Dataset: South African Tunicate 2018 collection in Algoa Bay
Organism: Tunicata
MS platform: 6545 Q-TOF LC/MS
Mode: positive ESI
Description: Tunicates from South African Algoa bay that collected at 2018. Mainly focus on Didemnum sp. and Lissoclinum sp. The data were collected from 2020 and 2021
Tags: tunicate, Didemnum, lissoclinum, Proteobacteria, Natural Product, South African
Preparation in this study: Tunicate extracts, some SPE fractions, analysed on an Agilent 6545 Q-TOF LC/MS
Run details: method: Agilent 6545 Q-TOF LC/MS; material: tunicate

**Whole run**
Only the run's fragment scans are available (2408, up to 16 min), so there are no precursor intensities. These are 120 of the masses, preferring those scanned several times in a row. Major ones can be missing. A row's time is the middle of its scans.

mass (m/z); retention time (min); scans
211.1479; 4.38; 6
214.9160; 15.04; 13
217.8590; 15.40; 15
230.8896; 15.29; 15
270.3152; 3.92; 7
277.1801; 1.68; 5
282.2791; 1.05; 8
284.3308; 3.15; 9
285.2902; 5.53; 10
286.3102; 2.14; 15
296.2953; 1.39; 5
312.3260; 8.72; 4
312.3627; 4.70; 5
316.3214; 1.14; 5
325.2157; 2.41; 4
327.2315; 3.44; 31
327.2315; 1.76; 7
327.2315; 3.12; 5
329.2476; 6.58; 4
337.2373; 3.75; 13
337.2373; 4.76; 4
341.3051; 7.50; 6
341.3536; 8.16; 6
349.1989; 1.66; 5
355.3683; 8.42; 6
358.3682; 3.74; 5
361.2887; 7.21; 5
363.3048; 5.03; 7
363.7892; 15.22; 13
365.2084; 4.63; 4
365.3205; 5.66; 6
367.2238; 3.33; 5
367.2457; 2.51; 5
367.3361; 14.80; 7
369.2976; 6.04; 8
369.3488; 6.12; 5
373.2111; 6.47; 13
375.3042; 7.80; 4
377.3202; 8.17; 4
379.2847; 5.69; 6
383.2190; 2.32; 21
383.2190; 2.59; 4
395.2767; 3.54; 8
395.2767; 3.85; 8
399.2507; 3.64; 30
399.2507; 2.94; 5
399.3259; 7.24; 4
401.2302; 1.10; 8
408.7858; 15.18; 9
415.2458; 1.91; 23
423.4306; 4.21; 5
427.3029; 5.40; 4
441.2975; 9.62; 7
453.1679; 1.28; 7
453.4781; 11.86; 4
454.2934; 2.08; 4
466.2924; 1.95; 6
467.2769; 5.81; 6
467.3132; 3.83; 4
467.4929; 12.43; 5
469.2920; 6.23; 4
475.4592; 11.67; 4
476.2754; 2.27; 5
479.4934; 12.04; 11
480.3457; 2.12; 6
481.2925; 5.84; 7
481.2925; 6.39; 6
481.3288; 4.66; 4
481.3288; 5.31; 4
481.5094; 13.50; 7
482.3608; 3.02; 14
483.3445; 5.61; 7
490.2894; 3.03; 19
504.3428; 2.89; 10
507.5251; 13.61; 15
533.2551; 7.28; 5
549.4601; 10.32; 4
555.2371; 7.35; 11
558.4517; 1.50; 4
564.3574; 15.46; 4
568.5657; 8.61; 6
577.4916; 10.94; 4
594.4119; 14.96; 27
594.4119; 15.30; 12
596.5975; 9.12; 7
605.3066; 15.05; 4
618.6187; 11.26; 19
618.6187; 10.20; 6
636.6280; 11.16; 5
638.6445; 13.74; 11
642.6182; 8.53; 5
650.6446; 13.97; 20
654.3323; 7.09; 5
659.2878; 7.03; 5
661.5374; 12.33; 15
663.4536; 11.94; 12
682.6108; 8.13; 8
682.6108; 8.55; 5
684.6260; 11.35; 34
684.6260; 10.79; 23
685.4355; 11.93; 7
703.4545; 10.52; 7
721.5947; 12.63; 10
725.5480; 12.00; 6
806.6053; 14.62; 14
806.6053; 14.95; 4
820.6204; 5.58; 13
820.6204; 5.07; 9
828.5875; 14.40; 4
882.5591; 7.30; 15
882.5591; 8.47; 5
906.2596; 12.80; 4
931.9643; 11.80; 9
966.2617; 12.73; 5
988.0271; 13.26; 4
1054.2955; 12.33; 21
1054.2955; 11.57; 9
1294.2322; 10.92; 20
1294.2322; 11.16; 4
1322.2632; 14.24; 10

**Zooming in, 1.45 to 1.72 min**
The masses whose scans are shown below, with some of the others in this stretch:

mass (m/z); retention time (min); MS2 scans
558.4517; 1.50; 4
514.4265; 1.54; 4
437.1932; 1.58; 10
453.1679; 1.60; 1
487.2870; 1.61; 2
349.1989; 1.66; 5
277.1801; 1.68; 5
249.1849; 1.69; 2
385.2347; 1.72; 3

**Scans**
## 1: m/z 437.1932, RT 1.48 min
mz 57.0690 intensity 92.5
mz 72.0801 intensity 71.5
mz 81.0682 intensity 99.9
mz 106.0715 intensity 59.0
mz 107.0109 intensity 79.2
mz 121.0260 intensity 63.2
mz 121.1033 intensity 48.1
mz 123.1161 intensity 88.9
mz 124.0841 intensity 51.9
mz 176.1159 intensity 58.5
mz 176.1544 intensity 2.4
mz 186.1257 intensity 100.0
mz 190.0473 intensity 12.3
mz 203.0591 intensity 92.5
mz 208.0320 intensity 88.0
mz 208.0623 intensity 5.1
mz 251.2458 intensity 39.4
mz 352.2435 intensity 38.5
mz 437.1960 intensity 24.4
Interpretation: Best ion formula, uncertain: C24H30NaO6+. This scan alone may not settle the call.

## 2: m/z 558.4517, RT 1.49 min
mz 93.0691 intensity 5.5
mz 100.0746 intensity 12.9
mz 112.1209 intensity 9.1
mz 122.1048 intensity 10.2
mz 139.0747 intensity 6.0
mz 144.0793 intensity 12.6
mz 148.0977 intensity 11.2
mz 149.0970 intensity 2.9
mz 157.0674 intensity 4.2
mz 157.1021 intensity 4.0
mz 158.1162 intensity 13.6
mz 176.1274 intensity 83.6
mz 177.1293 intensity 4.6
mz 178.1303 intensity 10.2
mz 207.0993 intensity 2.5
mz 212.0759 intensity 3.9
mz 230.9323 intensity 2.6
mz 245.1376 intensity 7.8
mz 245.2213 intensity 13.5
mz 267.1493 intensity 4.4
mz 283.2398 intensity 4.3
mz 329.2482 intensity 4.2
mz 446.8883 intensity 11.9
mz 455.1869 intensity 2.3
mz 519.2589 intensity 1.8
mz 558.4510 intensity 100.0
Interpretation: Best ion formula, uncertain: C35H60NO4+.

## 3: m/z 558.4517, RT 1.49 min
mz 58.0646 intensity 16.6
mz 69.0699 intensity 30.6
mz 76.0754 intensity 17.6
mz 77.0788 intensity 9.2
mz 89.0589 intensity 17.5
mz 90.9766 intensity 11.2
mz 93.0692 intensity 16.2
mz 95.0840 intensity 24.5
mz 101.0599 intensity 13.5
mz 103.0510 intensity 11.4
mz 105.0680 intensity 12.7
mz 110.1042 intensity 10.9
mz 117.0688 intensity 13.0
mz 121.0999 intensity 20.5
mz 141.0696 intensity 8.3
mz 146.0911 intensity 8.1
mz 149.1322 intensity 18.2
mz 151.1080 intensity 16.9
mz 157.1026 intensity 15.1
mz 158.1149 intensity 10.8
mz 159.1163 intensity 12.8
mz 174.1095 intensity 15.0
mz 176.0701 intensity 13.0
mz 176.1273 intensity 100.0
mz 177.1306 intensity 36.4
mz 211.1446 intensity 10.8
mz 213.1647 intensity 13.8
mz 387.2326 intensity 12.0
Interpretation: Best ion formula, uncertain: C35H60NO4+. Estimated probability 0.58.
Assigned peaks:
58.0646: C3H8N+
69.0699: C5H9+
76.0754: C3H10NO+
93.0692: C7H9+
101.0599: C5H9O2+
117.0688: C9H9+
141.0696: C11H9+
149.1322: C11H17+
159.1163: C12H15+
176.0701: C10H10NO2+
176.1273: C8H18NO3+
213.1647: C16H21+

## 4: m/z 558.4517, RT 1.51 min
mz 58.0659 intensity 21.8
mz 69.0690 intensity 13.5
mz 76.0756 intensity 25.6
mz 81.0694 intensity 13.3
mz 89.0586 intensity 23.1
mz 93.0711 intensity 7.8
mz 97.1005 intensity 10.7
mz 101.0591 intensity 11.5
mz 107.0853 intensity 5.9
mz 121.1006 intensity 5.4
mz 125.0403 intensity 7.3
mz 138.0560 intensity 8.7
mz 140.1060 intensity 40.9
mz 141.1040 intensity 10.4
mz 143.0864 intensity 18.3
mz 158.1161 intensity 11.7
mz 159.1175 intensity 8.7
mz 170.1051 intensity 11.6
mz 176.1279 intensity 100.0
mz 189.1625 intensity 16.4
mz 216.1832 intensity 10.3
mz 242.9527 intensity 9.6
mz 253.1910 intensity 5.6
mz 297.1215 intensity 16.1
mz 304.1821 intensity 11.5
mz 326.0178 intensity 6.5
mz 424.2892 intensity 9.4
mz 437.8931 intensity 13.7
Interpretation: Best ion formula, uncertain: C35H60NO4+. Estimated probability 0.69.
Assigned peaks:
69.0690: C5H9+
81.0694: C6H9+
97.1005: C7H13+
101.0591: C5H9O2+
107.0853: C8H11+
121.1006: C9H13+
143.0864: C11H11+
159.1175: C12H15+
176.1279: C8H18NO3+
304.1821: C22H24O+•

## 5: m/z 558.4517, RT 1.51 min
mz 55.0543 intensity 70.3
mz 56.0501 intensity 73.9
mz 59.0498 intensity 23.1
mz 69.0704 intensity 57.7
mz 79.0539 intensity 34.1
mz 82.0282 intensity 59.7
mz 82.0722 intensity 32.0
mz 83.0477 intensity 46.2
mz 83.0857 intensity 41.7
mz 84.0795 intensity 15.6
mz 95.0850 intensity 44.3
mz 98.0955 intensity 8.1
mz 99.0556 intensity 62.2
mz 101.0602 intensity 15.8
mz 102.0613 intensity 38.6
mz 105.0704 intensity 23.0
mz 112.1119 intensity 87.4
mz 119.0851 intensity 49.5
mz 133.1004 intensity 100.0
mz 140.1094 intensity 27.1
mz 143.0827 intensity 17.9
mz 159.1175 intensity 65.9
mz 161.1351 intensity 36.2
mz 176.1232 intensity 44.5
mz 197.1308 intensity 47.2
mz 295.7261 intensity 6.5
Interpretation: Best ion formula, uncertain: C35H60NO4+. Estimated probability 0.54.
Assigned peaks:
55.0543: C4H7+
59.0498: C3H7O+
69.0704: C5H9+
79.0539: C6H7+
83.0857: C6H11+
95.0850: C7H11+
105.0704: C8H9+
119.0851: C9H11+
133.1004: C10H13+
159.1175: C12H15+

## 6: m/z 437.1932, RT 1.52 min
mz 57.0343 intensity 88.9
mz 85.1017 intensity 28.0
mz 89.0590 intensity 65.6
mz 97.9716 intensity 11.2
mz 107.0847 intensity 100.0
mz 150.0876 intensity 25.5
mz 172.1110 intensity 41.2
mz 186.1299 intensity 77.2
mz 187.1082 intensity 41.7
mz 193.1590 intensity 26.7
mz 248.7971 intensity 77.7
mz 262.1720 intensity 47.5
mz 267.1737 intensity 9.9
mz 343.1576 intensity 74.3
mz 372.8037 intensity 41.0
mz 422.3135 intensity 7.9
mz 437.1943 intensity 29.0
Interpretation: Best ion formula, uncertain: C24H30NaO6+. This scan alone may not settle the call. Estimated probability 0.80.
Assigned peaks:
57.0343: C3H5O+
85.1017: C6H13+
107.0847: C8H11+
187.1082: C11H16NaO+
193.1590: C13H21O+
262.1720: C20H22+•
267.1737: C19H23O+
437.1943: precursor

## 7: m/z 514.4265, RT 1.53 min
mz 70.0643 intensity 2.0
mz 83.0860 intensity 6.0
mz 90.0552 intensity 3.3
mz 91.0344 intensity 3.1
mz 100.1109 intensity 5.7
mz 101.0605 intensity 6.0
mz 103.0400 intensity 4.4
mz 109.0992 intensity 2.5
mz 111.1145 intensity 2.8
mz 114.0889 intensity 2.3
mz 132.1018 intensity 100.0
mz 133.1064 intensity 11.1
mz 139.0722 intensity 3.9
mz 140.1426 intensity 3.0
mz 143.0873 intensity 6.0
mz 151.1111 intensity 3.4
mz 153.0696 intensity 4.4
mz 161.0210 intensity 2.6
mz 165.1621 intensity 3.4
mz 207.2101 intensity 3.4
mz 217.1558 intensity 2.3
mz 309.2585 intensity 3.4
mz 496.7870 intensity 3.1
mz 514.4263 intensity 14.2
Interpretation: Best ion formula, uncertain: C33H56NO3+. Estimated probability 0.55.
Assigned peaks:
83.0860: C6H11+
101.0605: C5H9O2+
132.1018: C6H14NO2+
153.0696: C12H9+
514.4263: precursor

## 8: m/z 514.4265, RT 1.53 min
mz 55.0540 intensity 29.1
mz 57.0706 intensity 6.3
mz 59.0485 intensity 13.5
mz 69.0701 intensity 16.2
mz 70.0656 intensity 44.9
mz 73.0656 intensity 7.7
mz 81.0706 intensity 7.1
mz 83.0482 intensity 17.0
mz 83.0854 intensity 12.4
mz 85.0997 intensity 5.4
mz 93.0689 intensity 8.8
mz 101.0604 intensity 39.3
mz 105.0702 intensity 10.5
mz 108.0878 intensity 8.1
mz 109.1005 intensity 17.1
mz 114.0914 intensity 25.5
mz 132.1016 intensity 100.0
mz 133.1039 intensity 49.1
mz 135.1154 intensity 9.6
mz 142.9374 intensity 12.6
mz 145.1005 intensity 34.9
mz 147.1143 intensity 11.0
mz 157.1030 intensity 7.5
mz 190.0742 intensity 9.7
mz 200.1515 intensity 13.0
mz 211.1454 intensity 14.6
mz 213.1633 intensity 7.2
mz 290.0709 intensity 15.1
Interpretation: By mass alone: 145.1005 C11H13+, 114.0914 C6H12NO+, 109.1005 C8H13+, 105.0702 C8H9+, 101.0604 C5H9O2+, 93.0689 C7H9+, 83.0854 C6H11+, 81.0706 C6H9+, 73.0656 C4H9O+, 70.0656 C4H8N+, 69.0701 C5H9+, 59.0485 C3H7O+, 57.0706 C4H9+, 55.0540 C4H7+. Commonly read as 70.0656 (proline immonium), though other structures fit. Formula: undetermined. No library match.

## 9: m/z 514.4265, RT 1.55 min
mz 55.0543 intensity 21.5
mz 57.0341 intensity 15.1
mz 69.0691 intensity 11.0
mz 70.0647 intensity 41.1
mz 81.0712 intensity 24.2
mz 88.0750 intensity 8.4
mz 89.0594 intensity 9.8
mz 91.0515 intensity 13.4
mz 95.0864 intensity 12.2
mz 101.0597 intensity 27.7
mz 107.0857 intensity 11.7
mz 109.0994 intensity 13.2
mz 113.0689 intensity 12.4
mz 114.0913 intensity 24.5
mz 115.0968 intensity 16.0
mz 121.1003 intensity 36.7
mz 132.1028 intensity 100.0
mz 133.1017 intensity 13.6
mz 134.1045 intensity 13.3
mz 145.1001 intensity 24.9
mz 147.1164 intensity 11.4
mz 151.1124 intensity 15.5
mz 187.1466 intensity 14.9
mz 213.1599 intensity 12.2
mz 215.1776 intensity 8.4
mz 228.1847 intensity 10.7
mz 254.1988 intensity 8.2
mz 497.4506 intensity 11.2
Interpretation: By mass alone: 151.1124 C10H15O+, 147.1164 C11H15+, 133.1017 C10H13+, 121.1003 C9H13+, 114.0913 C6H12NO+, 107.0857 C8H11+, 101.0597 C5H9O2+, 89.0594 C4H9O2+, 88.0750 C4H10NO+, 70.0647 C4H8N+, 69.0691 C5H9+, 57.0341 C3H5O+, 55.0543 C4H7+. Commonly read as 70.0647 (proline immonium), though other structures fit. Formula: undetermined. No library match.

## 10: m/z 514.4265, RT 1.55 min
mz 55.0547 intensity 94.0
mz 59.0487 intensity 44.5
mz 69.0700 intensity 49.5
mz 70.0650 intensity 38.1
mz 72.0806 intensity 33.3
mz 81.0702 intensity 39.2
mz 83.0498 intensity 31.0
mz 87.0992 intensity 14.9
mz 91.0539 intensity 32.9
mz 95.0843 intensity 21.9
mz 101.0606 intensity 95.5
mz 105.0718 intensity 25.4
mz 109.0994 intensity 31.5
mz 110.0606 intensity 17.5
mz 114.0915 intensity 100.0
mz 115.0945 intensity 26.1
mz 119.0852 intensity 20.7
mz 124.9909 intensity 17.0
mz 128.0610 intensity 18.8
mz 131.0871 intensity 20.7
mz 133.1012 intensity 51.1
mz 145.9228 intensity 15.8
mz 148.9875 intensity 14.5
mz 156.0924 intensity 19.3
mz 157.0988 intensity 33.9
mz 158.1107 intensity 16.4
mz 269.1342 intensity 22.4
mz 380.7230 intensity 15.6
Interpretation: By mass alone: 133.1012 C10H13+, 119.0852 C9H11+, 114.0915 C6H12NO+, 110.0606 C6H8NO+, 91.0539 C7H7+, 83.0498 C5H7O+, 81.0702 C6H9+, 72.0806 C4H10N+, 70.0650 C4H8N+, 69.0700 C5H9+, 59.0487 C3H7O+, 55.0547 C4H7+. Commonly read as 91.0539 (benzyl or tropylium), 70.0650 (proline immonium), though other structures fit. Formula: undetermined. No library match.

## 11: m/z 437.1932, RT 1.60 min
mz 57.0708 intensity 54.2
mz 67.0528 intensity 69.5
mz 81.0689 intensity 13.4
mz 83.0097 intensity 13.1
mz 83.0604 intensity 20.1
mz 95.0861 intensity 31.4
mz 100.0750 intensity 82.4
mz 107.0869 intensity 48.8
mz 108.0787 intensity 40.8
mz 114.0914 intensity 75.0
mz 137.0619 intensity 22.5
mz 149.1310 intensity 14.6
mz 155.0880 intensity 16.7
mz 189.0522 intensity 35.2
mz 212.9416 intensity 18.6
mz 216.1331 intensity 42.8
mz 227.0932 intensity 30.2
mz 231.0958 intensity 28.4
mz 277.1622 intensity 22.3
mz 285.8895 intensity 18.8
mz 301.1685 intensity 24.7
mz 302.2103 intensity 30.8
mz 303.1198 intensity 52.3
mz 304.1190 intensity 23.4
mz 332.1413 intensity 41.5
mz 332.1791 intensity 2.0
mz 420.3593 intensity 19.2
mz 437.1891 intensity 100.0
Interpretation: By mass alone: 114.0914 C6H12NO+, 95.0861 C7H11+, 83.0604 C4H7N2+, 81.0689 C6H9+. Formula: undetermined. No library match.

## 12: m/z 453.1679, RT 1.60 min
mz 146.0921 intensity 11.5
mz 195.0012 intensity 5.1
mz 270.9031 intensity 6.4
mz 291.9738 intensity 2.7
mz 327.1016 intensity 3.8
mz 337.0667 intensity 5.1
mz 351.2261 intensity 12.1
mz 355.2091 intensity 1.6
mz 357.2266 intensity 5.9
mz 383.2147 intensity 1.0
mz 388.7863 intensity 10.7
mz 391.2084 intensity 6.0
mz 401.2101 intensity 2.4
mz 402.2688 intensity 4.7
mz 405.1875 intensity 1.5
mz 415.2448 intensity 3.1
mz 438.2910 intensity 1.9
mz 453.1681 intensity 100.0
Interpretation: Best ion formula, uncertain: C24H30KO6+. This scan alone may not settle the call.

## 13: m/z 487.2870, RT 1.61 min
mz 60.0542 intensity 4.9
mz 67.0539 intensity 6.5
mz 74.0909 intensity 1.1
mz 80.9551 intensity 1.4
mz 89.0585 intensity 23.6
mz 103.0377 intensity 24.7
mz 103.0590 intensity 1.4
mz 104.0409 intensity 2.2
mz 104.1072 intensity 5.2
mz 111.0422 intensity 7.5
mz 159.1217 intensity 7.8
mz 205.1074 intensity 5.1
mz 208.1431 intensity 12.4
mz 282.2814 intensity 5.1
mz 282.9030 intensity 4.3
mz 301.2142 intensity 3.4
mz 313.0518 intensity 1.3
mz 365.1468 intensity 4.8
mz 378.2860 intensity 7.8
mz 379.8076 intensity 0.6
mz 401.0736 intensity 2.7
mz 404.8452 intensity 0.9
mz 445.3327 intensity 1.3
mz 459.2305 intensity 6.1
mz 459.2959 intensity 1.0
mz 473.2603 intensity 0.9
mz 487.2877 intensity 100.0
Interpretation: By mass alone: 104.1072 C5H14NO+, 67.0539 C5H7+. Commonly read as 104.1072 (choline), though other structures fit. Formula: undetermined. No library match.

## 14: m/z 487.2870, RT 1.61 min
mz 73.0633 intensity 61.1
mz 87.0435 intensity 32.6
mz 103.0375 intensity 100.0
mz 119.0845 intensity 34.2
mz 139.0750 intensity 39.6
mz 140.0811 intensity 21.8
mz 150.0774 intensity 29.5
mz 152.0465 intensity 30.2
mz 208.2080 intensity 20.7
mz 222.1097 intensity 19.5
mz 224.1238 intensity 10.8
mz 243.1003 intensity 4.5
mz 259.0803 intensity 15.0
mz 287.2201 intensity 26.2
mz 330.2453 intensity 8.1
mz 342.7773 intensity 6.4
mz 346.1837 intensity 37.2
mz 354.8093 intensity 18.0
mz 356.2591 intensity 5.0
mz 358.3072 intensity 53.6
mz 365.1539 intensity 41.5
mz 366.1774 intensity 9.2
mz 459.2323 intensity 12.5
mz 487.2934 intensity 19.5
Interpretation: By mass alone: 140.0811 C6H10N3O+, 87.0435 C4H7O2+. Formula: undetermined. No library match.

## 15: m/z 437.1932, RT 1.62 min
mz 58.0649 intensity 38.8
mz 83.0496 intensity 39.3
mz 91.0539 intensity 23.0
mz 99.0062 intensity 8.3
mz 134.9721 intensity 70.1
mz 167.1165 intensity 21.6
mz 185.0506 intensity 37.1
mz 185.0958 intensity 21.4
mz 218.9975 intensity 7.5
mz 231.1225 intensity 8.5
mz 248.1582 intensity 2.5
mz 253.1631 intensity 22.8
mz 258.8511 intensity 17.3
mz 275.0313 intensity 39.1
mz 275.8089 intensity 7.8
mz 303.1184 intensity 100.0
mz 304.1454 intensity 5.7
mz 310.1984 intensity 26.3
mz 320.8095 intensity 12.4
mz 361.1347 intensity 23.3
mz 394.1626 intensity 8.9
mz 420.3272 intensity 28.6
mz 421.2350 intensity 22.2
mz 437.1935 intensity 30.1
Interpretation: Best ion formula, uncertain: C24H30NaO6+. This scan alone may not settle the call. Much of the strong signal is not assigned to this ion.

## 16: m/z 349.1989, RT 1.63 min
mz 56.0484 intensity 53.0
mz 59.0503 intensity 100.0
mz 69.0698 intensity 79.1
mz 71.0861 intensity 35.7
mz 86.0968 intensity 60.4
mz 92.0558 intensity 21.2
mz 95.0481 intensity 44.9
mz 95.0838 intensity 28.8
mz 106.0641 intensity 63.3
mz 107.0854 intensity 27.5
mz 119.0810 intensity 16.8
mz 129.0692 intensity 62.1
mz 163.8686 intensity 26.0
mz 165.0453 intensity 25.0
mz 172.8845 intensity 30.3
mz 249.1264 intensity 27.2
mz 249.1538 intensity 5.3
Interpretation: By mass alone: 129.0692 C10H9+, 119.0810 C4H11N2O2+, 107.0854 C8H11+, 86.0968 C5H12N+, 71.0861 C5H11+, 69.0698 C5H9+. Commonly read as 86.0968 (leucine or isoleucine immonium), though other structures fit. Formula: undetermined. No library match.

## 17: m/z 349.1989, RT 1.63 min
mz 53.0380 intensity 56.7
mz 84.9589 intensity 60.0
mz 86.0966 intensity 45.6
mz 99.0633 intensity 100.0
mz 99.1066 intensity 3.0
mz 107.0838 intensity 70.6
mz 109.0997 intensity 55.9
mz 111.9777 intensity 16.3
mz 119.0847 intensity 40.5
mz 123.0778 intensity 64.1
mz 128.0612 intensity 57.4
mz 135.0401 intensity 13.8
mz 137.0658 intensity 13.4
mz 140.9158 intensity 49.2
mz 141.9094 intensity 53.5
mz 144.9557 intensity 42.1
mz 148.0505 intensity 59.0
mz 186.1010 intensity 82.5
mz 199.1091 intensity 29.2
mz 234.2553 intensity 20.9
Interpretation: By mass alone: 119.0847 C9H11+, 86.0966 C5H12N+, 53.0380 C4H5+. Commonly read as 86.0966 (leucine or isoleucine immonium), though other structures fit. Formula: undetermined. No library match.

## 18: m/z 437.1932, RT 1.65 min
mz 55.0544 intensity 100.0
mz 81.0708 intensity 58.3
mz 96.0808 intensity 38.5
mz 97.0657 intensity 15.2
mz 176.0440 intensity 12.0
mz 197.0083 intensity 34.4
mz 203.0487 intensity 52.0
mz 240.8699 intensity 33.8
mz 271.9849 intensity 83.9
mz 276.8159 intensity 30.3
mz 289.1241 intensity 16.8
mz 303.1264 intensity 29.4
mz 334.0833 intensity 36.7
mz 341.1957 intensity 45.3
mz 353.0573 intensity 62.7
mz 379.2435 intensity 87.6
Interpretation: Best ion formula, uncertain: C24H30NaO6+. This scan alone may not settle the call. Much of the strong signal is not assigned to this ion.

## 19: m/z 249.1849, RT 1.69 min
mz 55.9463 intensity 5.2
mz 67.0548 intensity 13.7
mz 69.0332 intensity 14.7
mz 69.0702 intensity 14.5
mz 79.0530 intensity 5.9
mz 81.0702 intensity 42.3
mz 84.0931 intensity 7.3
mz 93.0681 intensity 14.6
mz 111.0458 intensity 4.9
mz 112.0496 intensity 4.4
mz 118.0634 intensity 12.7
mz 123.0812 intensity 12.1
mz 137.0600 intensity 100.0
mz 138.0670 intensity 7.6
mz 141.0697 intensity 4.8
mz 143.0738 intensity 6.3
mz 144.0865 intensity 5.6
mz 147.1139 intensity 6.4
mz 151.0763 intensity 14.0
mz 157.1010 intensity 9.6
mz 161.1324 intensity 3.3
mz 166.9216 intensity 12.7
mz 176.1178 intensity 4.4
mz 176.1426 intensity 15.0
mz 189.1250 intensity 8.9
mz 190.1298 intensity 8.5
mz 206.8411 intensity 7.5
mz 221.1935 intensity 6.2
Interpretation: The ion is C16H25O2+. Estimated probability 0.99.
Assigned peaks:
67.0548: C5H7+
69.0332: C4H5O+
69.0702: C5H9+
81.0702: C6H9+
123.0812: C8H11O+
137.0600: C8H9O2+

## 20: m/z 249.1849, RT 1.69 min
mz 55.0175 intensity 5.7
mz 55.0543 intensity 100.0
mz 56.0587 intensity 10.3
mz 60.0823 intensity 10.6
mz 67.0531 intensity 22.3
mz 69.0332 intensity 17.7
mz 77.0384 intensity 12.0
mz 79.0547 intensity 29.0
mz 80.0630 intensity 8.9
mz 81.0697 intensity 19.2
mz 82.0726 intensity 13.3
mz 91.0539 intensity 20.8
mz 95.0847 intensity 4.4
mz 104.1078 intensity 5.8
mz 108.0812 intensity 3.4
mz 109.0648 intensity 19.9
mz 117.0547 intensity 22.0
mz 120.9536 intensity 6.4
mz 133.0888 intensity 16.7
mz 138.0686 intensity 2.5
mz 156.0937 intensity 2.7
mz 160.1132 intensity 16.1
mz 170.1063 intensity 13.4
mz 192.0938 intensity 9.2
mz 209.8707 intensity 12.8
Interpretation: The ion is C16H25O2+. Estimated probability 0.92.
Assigned peaks:
55.0175: C3H3O+
55.0543: C4H7+
69.0332: C4H5O+
77.0384: C6H5+
79.0547: C6H7+
81.0697: C6H9+
91.0539: C7H7+
95.0847: C7H11+
109.0648: C7H9O+

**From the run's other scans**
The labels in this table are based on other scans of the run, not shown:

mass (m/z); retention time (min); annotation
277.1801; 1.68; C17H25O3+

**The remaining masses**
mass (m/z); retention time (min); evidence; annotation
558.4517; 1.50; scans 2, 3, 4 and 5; tentatively C35H60NO4+
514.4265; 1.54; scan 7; tentatively C33H56NO3+
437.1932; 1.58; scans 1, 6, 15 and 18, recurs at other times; tentatively C24H30NaO6+ (perhaps background, or a peak's tail)
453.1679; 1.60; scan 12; tentatively C24H30KO6+
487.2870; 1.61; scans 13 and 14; no label
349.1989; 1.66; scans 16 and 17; no label
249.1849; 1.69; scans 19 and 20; C16H25O2+
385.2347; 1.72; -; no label